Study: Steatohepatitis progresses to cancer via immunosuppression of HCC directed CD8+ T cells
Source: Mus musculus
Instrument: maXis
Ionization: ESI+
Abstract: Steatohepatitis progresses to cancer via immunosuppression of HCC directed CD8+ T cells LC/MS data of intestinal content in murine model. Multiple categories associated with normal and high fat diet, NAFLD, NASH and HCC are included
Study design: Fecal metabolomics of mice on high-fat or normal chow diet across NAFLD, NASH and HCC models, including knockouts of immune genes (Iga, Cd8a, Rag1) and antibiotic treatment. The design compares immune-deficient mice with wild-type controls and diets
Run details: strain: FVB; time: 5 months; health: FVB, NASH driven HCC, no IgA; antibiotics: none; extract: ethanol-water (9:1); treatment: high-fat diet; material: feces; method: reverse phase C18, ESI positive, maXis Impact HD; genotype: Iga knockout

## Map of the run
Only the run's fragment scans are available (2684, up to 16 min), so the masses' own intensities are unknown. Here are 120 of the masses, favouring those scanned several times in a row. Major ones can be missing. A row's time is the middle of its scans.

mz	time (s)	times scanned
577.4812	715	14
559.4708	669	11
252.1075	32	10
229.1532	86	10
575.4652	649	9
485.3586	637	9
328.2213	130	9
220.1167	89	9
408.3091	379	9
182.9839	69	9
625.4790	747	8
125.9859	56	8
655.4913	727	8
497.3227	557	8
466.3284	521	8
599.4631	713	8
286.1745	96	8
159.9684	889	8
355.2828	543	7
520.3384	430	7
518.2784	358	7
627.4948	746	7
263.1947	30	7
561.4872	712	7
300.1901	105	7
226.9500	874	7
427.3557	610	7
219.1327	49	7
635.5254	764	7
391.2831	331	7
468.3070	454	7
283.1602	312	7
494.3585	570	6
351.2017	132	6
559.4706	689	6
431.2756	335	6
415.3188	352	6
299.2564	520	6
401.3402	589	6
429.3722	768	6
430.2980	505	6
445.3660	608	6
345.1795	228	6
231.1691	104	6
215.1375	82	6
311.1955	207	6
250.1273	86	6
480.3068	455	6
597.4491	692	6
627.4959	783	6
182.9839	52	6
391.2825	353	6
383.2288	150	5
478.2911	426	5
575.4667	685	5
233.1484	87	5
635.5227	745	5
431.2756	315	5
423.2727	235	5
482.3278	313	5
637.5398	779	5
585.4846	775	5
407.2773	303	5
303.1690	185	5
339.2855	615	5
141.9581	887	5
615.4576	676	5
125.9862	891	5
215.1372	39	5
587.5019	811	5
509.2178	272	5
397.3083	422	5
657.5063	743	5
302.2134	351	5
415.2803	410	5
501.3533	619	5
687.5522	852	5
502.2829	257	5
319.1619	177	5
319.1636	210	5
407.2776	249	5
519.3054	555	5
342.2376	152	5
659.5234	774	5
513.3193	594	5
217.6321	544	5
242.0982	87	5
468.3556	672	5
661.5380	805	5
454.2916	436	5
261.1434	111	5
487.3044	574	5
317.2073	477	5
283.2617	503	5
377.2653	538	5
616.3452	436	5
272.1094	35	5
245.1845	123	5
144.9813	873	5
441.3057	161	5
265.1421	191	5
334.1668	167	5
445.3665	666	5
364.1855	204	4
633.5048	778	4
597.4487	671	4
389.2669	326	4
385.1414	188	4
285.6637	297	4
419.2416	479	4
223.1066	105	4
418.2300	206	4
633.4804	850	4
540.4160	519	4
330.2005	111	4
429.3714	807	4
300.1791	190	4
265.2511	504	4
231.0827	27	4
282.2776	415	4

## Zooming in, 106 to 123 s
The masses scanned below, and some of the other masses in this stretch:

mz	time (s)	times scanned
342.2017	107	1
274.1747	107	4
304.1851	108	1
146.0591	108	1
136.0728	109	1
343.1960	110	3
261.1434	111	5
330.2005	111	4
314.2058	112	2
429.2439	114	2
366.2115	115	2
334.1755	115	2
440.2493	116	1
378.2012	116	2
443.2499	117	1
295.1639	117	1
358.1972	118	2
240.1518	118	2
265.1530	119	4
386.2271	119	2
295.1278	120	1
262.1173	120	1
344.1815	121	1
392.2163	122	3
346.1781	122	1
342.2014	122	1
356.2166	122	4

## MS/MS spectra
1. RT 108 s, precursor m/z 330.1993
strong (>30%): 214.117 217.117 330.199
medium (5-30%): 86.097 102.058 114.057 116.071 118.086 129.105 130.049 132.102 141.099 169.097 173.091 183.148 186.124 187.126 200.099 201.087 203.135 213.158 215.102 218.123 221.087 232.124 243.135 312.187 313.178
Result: Ion formula probably C15H28N3O5+. (p = 0.62).
Structure candidates for C15H27N3O5 [M+H]+, most likely first:
Ile-Pro-Thr, CCC(C)C(N)C(=O)N1CCCC1C(=O)NC(C(=O)O)C(C)O, p=0.38
Leu-Pro-Thr, CC(C)CC(N)C(=O)N1CCCC1C(=O)NC(C(=O)O)C(C)O, p=0.10
something else, p=0.52
Fragment ions:
m/z 118.086 C5H12NO2+
m/z 130.049 C5H8NO3+
m/z 132.102 C6H14NO2+
m/z 169.097 C8H13N2O2+
m/z 173.091 C7H13N2O3+
m/z 183.148 C10H19N2O+
m/z 186.124 C8H16N3O2+
m/z 201.087 C8H13N2O4+
m/z 213.158 C11H21N2O2+
m/z 214.117 C9H16N3O3+
m/z 215.102 C9H15N2O4+
m/z 217.117 C9H17N2O4+
m/z 330.199 C15H28N3O5+ precursor

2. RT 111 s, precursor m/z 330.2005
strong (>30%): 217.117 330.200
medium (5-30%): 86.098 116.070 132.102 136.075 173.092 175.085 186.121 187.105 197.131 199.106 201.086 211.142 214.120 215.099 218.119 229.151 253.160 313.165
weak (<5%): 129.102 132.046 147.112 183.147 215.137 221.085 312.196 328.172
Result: C15H28N3O5+; most likely C15H27N3O5 as [M+H]+. No structure assigned. A better scan would help confirm this. (p = 0.78).
Structure candidates for C15H27N3O5 [M+H]+, most likely first:
Ile-Pro-Thr, CCC(C)C(N)C(=O)N1CCCC1C(=O)NC(C(=O)O)C(C)O, p=0.15
Leu-Pro-Thr, CC(C)CC(N)C(=O)N1CCCC1C(=O)NC(C(=O)O)C(C)O, p=0.07
Thr-Pro-Ile, CCC(C)C(NC(=O)C1CCCN1C(=O)C(N)C(C)O)C(=O)O, p=0.05
something else, p=0.73
Fragment ions:
m/z 116.070 C5H10NO2+
m/z 129.102 C6H13N2O+
m/z 132.102 C6H14NO2+
m/z 136.075 C8H10NO+
m/z 147.112 C6H15N2O2+
m/z 173.092 C7H13N2O3+
m/z 175.085 C10H11N2O+
m/z 183.147 C10H19N2O+
m/z 199.106 C9H15N2O3+
m/z 201.086 C8H13N2O4+
m/z 214.120 C14H16NO+
m/z 215.137 C10H19N2O3+
m/z 217.117 C9H17N2O4+
m/z 330.200 C15H28N3O5+ precursor

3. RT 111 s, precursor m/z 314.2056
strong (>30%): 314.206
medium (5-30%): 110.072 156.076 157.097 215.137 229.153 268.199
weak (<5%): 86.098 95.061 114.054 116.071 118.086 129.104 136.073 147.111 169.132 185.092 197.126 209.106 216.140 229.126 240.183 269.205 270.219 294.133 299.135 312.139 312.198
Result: C15H28N3O4+; most likely C15H27N3O4 as [M+H]+. No structure assigned. (p = 0.71).
Structure candidates for C15H27N3O4 [M+H]+, most likely first:
Val-Pro-Val, CC(C)C(N)C(=O)N1CCCC1C(=O)NC(C(=O)O)C(C)C, p=0.19
Pro-Val-Val, CC(C)C(NC(=O)C(NC(=O)C1CCCN1)C(C)C)C(=O)O, p=0.08
CC(C)(C)OC(=O)NCCCCCNC(=O)C1CCC(=O)N1, p=0.07
something else, p=0.66
Fragment ions:
m/z 110.072 C5H8N3+
m/z 114.054 C5H8NO2+
m/z 118.086 C5H12NO2+
m/z 147.111 C6H15N2O2+
m/z 156.076 C6H10N3O2+
m/z 157.097 C7H13N2O2+
m/z 169.132 C9H17N2O+
m/z 185.092 C8H13N2O3+
m/z 215.137 C10H19N2O3+
m/z 229.153 C11H21N2O3+
m/z 268.199 C14H26N3O2+
m/z 314.206 C15H28N3O4+ precursor

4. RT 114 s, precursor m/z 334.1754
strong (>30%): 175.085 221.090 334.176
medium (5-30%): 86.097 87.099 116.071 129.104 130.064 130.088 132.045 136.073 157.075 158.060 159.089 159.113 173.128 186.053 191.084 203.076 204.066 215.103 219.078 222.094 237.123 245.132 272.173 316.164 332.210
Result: C17H24N3O4+; most likely C17H23N3O4 as [M+H]+. No structure assigned. A better scan would help confirm this. (p = 0.78).
Fragment ions:
m/z 86.097 C5H12N+
m/z 116.071 C5H10NO2+
m/z 130.064 C9H8N+
m/z 157.075 C10H9N2+
m/z 158.060 C10H8NO+
m/z 159.113 C7H15N2O2+
m/z 173.128 C8H17N2O2+
m/z 175.085 C10H11N2O+
m/z 186.053 C11H8NO2+
m/z 191.084 C15H11+
m/z 204.066 C14H8N2+•
m/z 215.103 C9H15N2O4+
m/z 219.078 C14H9N3+•
m/z 221.090 C11H13N2O3+
m/z 237.123 C12H17N2O3+
m/z 272.173 C16H22N3O+
m/z 316.164 C17H22N3O3+
m/z 334.176 C17H24N3O4+ precursor

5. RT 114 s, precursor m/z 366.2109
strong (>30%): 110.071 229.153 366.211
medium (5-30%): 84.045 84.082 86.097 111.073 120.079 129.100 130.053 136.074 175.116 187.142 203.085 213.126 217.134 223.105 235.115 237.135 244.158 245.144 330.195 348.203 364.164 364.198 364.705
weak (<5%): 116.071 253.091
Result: Ion formula probably C17H28N5O4+. (p = 0.58).
Structure candidates for C17H27N5O4 [M+H]+, most likely first:
CCC(C)C(NC(=O)C1CCCN1C(=O)C(N)Cc1cnc[nH]1)C(=O)O, p=0.20
CC(C)CC(NC(=O)C1CCCN1C(=O)C(N)Cc1cnc[nH]1)C(=O)O, p=0.10
CC(C)CC(NC(=O)C(N)Cc1cnc[nH]1)C(=O)N1CCCC1C(=O)O, p=0.04
CCC(C)C(N)C(=O)NC(Cc1cnc[nH]1)C(=O)N1CCCC1C(=O)O, p=0.04
COC(=O)C(NC(=O)C1CCCN1C(=O)C(N)Cc1cnc[nH]1)C(C)C (in silico), p=0.04
something else, p=0.58
Fragment ions:
m/z 84.045 C4H6NO+
m/z 86.097 C5H12N+
m/z 110.071 C5H8N3+
m/z 136.074 C6H8N4+•
m/z 187.142 C9H19N2O2+
m/z 229.153 C11H21N2O3+
m/z 253.091 C10H13N4O4+
m/z 348.203 C17H26N5O3+
m/z 366.211 C17H28N5O4+ precursor

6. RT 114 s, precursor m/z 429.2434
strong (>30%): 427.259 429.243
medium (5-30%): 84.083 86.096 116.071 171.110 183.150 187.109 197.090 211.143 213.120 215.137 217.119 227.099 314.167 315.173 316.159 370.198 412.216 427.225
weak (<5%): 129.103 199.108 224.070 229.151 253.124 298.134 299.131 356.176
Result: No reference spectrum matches. No formula scored well. Mass differences fit NH3 to 412.216. Low-mass fragments fit 116.071 C5H10NO2+, 86.096 C5H12N+. Possible markers: 86.096 (leucine or isoleucine immonium).

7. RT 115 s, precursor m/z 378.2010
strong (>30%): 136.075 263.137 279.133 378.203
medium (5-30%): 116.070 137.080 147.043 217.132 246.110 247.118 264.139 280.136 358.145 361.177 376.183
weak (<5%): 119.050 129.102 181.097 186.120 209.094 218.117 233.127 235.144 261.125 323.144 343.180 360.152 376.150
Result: Tentatively Val-Tyr-Pro, CC(C)C(N)C(=O)NC(Cc1ccc(O)cc1)C(=O)N1CCCC1C(=O)O or a related isomer (C19H27N3O5, [M+H]+). (p = 0.50). Likely class: Carboxylic acids and derivatives.
Structure candidates for C19H27N3O5 [M+H]+, most likely first:
Val-Tyr-Pro, CC(C)C(N)C(=O)NC(Cc1ccc(O)cc1)C(=O)N1CCCC1C(=O)O, p=0.13
Tyr-Val-Pro, CC(C)C(NC(=O)C(N)Cc1ccc(O)cc1)C(=O)N1CCCC1C(=O)O, p=0.04
something else, p=0.83
Fragment ions:
m/z 116.070 C5H10NO2+
m/z 119.050 C8H7O+
m/z 129.102 C6H13N2O+
m/z 136.075 C8H10NO+
m/z 147.043 C9H7O2+
m/z 217.132 C13H17N2O+
m/z 218.117 C13H16NO2+
m/z 246.110 C14H16NO3+
m/z 263.137 C14H19N2O3+
m/z 279.133 C14H19N2O4+
m/z 378.203 C19H28N3O5+ precursor

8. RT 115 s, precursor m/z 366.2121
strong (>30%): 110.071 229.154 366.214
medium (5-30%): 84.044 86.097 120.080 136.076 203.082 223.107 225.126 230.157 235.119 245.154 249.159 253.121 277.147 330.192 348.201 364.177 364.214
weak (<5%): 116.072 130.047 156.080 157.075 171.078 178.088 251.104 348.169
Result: C17H28N5O4+; most likely C17H27N5O4 as [M+H]+. No structure assigned. (p = 0.75).
Structure candidates for C17H27N5O4 [M+H]+, most likely first:
CCC(C)C(NC(=O)C1CCCN1C(=O)C(N)Cc1cnc[nH]1)C(=O)O, p=0.21
CC(C)CC(NC(=O)C1CCCN1C(=O)C(N)Cc1cnc[nH]1)C(=O)O, p=0.15
COC(=O)C(NC(=O)C1CCCN1C(=O)C(N)Cc1cnc[nH]1)C(C)C (in silico), p=0.03
CCC(C)C(N)C(=O)NC(Cc1cnc[nH]1)C(=O)N1CCCC1C(=O)O, p=0.03
something else, p=0.58
Fragment ions:
m/z 84.044 C4H6NO+
m/z 110.071 C5H8N3+
m/z 120.080 C8H10N+
m/z 136.076 C8H10NO+
m/z 156.080 C11H10N+
m/z 157.075 C10H9N2+
m/z 223.107 C11H15N2O3+
m/z 229.154 C11H21N2O3+
m/z 235.119 C11H15N4O2+
m/z 249.159 C14H21N2O2+
m/z 330.192 C17H24N5O2+
m/z 348.201 C17H26N5O3+
m/z 366.214 C17H28N5O4+ precursor

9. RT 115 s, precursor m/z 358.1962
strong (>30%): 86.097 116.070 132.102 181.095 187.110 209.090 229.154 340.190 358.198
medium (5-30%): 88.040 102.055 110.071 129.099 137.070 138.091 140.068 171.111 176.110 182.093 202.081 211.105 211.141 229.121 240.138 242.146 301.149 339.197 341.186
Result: Ion formula probably C16H28N3O6+. (p = 0.59).
Fragment ions:
m/z 86.097 C5H12N+
m/z 88.040 C3H6NO2+
m/z 102.055 C4H8NO2+
m/z 110.071 C5H8N3+
m/z 116.070 C5H10NO2+
m/z 132.102 C6H14NO2+
m/z 137.070 C7H9N2O+
m/z 138.091 C8H12NO+
m/z 171.111 C8H15N2O2+
m/z 182.093 C10H14O3+•
m/z 202.081 C7H12N3O4+
m/z 209.090 C10H13N2O3+
m/z 211.105 C10H15N2O3+
m/z 229.121 C15H17O2+
m/z 229.154 C11H21N2O3+
m/z 301.149 C14H23NO6+•
m/z 358.198 C16H28N3O6+ precursor

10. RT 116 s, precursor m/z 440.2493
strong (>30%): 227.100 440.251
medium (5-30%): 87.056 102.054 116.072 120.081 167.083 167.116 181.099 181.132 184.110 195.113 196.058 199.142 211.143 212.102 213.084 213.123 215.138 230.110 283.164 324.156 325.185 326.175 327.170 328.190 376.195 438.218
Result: C20H34N5O6+; most likely C20H33N5O6 as [M+H]+. No structure assigned. (p = 0.80).
Fragment ions:
m/z 102.054 C4H8NO2+
m/z 120.081 C8H10N+
m/z 181.132 C10H17N2O+
m/z 195.113 C10H15N2O2+
m/z 211.143 C11H19N2O2+
m/z 212.102 C9H14N3O3+
m/z 213.084 C7H11N5O3+•
m/z 213.123 C10H17N2O3+
m/z 215.138 C10H19N2O3+
m/z 283.164 C14H23N2O4+
m/z 325.185 C15H25N4O4+
m/z 327.170 C19H23N2O3+
m/z 376.195 C18H26N5O4+
m/z 440.251 C20H34N5O6+ precursor

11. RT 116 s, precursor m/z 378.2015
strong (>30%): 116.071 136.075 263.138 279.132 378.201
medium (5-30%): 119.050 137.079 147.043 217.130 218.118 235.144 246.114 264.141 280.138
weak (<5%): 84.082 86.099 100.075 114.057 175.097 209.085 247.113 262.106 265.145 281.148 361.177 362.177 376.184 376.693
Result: Tentatively Val-Tyr-Pro, CC(C)C(N)C(=O)NC(Cc1ccc(O)cc1)C(=O)N1CCCC1C(=O)O or a related isomer (C19H27N3O5, [M+H]+). (p = 0.52). Likely class: Carboxylic acids and derivatives.
Structure candidates for C19H27N3O5 [M+H]+, most likely first:
Val-Tyr-Pro, CC(C)C(N)C(=O)NC(Cc1ccc(O)cc1)C(=O)N1CCCC1C(=O)O, p=0.13
NCCCCC(=O)NC(Cc1ccc(O)cc1)C(=O)N1CCCC1C(=O)O (in silico), p=0.11
Tyr-Val-Pro, CC(C)C(NC(=O)C(N)Cc1ccc(O)cc1)C(=O)N1CCCC1C(=O)O, p=0.07
something else, p=0.69
Fragment ions:
m/z 100.075 C5H10NO+
m/z 116.071 C5H10NO2+
m/z 136.075 C8H10NO+
m/z 147.043 C9H7O2+
m/z 235.144 C13H19N2O2+
m/z 246.114 C17H14N2+•
m/z 263.138 C14H19N2O3+
m/z 279.132 C14H19N2O4+
m/z 281.148 C14H21N2O4+
m/z 378.201 C19H28N3O5+ precursor

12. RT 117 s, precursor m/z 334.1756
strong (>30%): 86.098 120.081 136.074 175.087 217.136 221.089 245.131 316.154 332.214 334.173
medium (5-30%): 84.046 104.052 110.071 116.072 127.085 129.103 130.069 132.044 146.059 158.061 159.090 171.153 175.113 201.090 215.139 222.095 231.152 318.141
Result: Ion formula probably C17H24N3O4+. A better scan would help confirm this.

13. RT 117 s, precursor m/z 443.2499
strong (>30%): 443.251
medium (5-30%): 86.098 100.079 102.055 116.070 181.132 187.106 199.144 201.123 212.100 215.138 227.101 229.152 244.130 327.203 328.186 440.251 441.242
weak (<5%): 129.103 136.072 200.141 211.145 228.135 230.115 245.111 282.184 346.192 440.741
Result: C20H35N4O7+; most likely C20H34N4O7 as [M+H]+. No structure assigned. (p = 0.76).
Fragment ions:
m/z 102.055 C4H8NO2+
m/z 116.070 C5H10NO2+
m/z 136.072 C3H10N3O3+
m/z 181.132 C10H17N2O+
m/z 199.144 C10H19N2O2+
m/z 201.123 C9H17N2O3+
m/z 215.138 C10H19N2O3+
m/z 227.101 C10H15N2O4+
m/z 245.111 C10H17N2O5+
m/z 282.184 C19H24NO+
m/z 328.186 C15H26N3O5+
m/z 443.251 C20H35N4O7+ precursor

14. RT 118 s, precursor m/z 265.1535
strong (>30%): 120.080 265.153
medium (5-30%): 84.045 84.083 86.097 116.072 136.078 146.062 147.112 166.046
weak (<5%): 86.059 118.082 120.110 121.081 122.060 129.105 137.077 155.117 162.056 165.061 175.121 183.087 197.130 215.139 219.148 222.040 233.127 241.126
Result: [M+H]+ of C14H20N2O3; probably Phenylalanylvaline, CC(C)C(NC(=O)C(N)Cc1ccccc1)C(=O)O or a near isomer. (p = 0.83). Likely class: Carboxylic acids and derivatives.
Fragment ions:
m/z 84.045 C4H6NO+
m/z 86.059 C4H8NO+
m/z 120.080 C8H10N+
m/z 122.060 C7H8NO+
m/z 147.112 C6H15N2O2+
m/z 215.139 C10H19N2O3+
m/z 219.148 C13H19N2O+
m/z 233.127 C13H17N2O2+
m/z 265.153 C14H21N2O3+ precursor

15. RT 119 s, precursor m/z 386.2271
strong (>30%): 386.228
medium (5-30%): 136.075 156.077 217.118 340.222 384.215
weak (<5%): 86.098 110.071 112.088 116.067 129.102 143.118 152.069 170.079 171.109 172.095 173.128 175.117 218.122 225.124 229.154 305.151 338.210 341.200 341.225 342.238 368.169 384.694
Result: Ion formula probably C18H32N3O6+. A better scan would help confirm this. (p = 0.79).
Fragment ions:
m/z 110.071 C5H8N3+
m/z 129.102 C6H13N2O+
m/z 136.075 C8H10NO+
m/z 152.069 C8H10NO2+
m/z 156.077 C6H10N3O2+
m/z 172.095 C8H14NO3+
m/z 173.128 C8H17N2O2+
m/z 217.118 C9H17N2O4+
m/z 229.154 C11H21N2O3+
m/z 340.222 C17H30N3O4+
m/z 342.238 C17H32N3O4+
m/z 386.228 C18H32N3O6+ precursor

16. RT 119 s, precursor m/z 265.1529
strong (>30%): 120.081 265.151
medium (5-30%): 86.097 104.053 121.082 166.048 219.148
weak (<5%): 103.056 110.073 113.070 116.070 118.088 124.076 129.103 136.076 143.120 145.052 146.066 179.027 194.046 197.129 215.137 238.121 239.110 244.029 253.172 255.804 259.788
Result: C14H21N2O3+; most likely C14H20N2O3 as [M+H]+. No structure assigned. A better scan would help confirm this. (p = 0.78).
Fragment ions:
m/z 120.081 C8H10N+
m/z 219.148 C13H19N2O+
m/z 265.151 C14H21N2O3+ precursor

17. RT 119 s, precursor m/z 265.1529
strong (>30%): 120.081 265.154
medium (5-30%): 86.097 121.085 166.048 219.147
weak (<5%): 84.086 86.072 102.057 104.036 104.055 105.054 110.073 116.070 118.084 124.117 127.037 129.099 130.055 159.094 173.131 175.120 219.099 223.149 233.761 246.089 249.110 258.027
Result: C14H21N2O3+; most likely C14H20N2O3 as [M+H]+. No structure assigned. A better scan would help confirm this. (p = 0.78).
Fragment ions:
m/z 120.081 C8H10N+
m/z 219.147 C13H19N2O+
m/z 265.154 C14H21N2O3+ precursor

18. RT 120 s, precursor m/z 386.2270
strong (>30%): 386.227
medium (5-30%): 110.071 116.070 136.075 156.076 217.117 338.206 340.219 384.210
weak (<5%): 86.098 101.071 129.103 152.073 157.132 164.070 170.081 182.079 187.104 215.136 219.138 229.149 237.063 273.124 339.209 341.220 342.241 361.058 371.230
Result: Ion formula probably C18H32N3O6+. A better scan would help confirm this. (p = 0.78).
Fragment ions:
m/z 101.071 C4H9N2O+
m/z 110.071 C5H8N3+
m/z 116.070 C5H10NO2+
m/z 136.075 C8H10NO+
m/z 156.076 C6H10N3O2+
m/z 164.070 C9H10NO2+
m/z 170.081 C8H12NO3+
m/z 182.079 C9H12NO3+
m/z 217.117 C9H17N2O4+
m/z 219.138 C14H19O2+
m/z 338.206 C17H28N3O4+
m/z 386.227 C18H32N3O6+ precursor

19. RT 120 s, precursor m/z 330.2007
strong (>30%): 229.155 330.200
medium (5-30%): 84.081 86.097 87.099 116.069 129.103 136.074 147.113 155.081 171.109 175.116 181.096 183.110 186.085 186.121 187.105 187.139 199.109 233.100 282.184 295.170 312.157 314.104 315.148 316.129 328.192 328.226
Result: Ion formula probably C15H28N3O5+. A better scan would help confirm this.

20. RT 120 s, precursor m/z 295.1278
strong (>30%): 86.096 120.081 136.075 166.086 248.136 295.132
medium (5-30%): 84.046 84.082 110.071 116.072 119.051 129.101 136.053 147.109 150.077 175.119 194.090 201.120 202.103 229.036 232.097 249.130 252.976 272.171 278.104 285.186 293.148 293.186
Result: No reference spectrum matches. No formula scored well. Mass differences fit C5H7NO3 to 166.086. Low-mass fragments fit 86.096 C5H12N+. Possible markers: 86.096 (leucine or isoleucine immonium).

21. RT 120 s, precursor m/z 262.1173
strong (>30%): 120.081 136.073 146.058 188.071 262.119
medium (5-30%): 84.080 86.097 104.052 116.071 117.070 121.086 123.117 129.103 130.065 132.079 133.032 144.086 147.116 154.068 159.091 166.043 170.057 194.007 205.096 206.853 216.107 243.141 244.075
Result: Ion formula probably C13H16N3O3+. (p = 0.65). Likely class: Carboxylic acids and derivatives.
Structure candidates for C13H15N3O3 [M+H]+, most likely first:
Glycyl-tryptophan, NCC(=O)NC(Cc1c[nH]c2ccccc12)C(=O)O, p=0.48
something else, p=0.52
Fragment ions:
m/z 84.080 C5H10N+
m/z 116.071 C5H10NO2+
m/z 117.070 C9H9+
m/z 120.081 C8H10N+
m/z 130.065 C9H8N+
m/z 132.079 C9H10N+
m/z 147.116 C11H15+
m/z 159.091 C10H11N2+
m/z 188.071 C11H10NO2+
m/z 205.096 C11H13N2O2+
m/z 262.119 C13H16N3O3+ precursor

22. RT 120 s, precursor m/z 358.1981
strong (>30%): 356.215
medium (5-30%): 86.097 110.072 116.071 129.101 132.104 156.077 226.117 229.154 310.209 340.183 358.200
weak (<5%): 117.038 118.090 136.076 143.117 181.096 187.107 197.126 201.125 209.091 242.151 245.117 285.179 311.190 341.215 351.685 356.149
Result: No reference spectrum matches. No formula scored well. Low-mass fragments fit 116.071 C5H10NO2+, 86.097 C5H12N+.

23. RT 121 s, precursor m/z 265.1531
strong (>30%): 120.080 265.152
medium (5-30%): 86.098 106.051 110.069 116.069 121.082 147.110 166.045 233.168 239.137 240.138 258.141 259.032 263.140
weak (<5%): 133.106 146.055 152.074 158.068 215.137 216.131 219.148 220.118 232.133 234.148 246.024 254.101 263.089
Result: C14H21N2O3+; most likely C14H20N2O3 as [M+H]+. No structure assigned. (p = 0.87). Likely class: Carboxylic acids and derivatives.
Fragment ions:
m/z 116.069 C5H10NO2+
m/z 120.080 C8H10N+
m/z 215.137 C10H19N2O3+
m/z 219.148 C13H19N2O+
m/z 239.137 C12H19N2O3+
m/z 265.152 C14H21N2O3+ precursor

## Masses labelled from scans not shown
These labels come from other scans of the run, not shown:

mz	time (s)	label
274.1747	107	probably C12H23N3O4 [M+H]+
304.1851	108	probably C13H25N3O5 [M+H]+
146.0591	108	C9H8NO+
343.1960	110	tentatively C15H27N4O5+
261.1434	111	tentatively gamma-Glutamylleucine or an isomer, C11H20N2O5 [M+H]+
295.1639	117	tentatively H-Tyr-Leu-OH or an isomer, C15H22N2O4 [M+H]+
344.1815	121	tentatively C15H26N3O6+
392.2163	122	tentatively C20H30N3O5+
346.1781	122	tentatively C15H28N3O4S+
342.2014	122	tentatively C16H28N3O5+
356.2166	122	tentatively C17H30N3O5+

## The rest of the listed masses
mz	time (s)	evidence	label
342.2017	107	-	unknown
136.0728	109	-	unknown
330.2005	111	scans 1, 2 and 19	probably C15H27N3O5 [M+H]+
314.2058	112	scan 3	probably C15H27N3O4 [M+H]+
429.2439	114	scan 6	unknown
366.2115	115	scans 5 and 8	probably C17H27N5O4 [M+H]+
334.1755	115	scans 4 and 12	probably C17H23N3O4 [M+H]+
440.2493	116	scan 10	probably C20H33N5O6 [M+H]+
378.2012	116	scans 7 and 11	tentatively Val-Tyr-Pro or an isomer, C19H27N3O5 [M+H]+
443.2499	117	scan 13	probably C20H34N4O7 [M+H]+
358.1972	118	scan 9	tentatively C16H28N3O6+
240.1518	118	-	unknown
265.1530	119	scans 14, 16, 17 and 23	likely Phenylalanylvaline or an isomer, C14H20N2O3 [M+H]+
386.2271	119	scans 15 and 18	tentatively C18H32N3O6+
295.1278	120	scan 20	unknown
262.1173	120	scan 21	tentatively C13H16N3O3+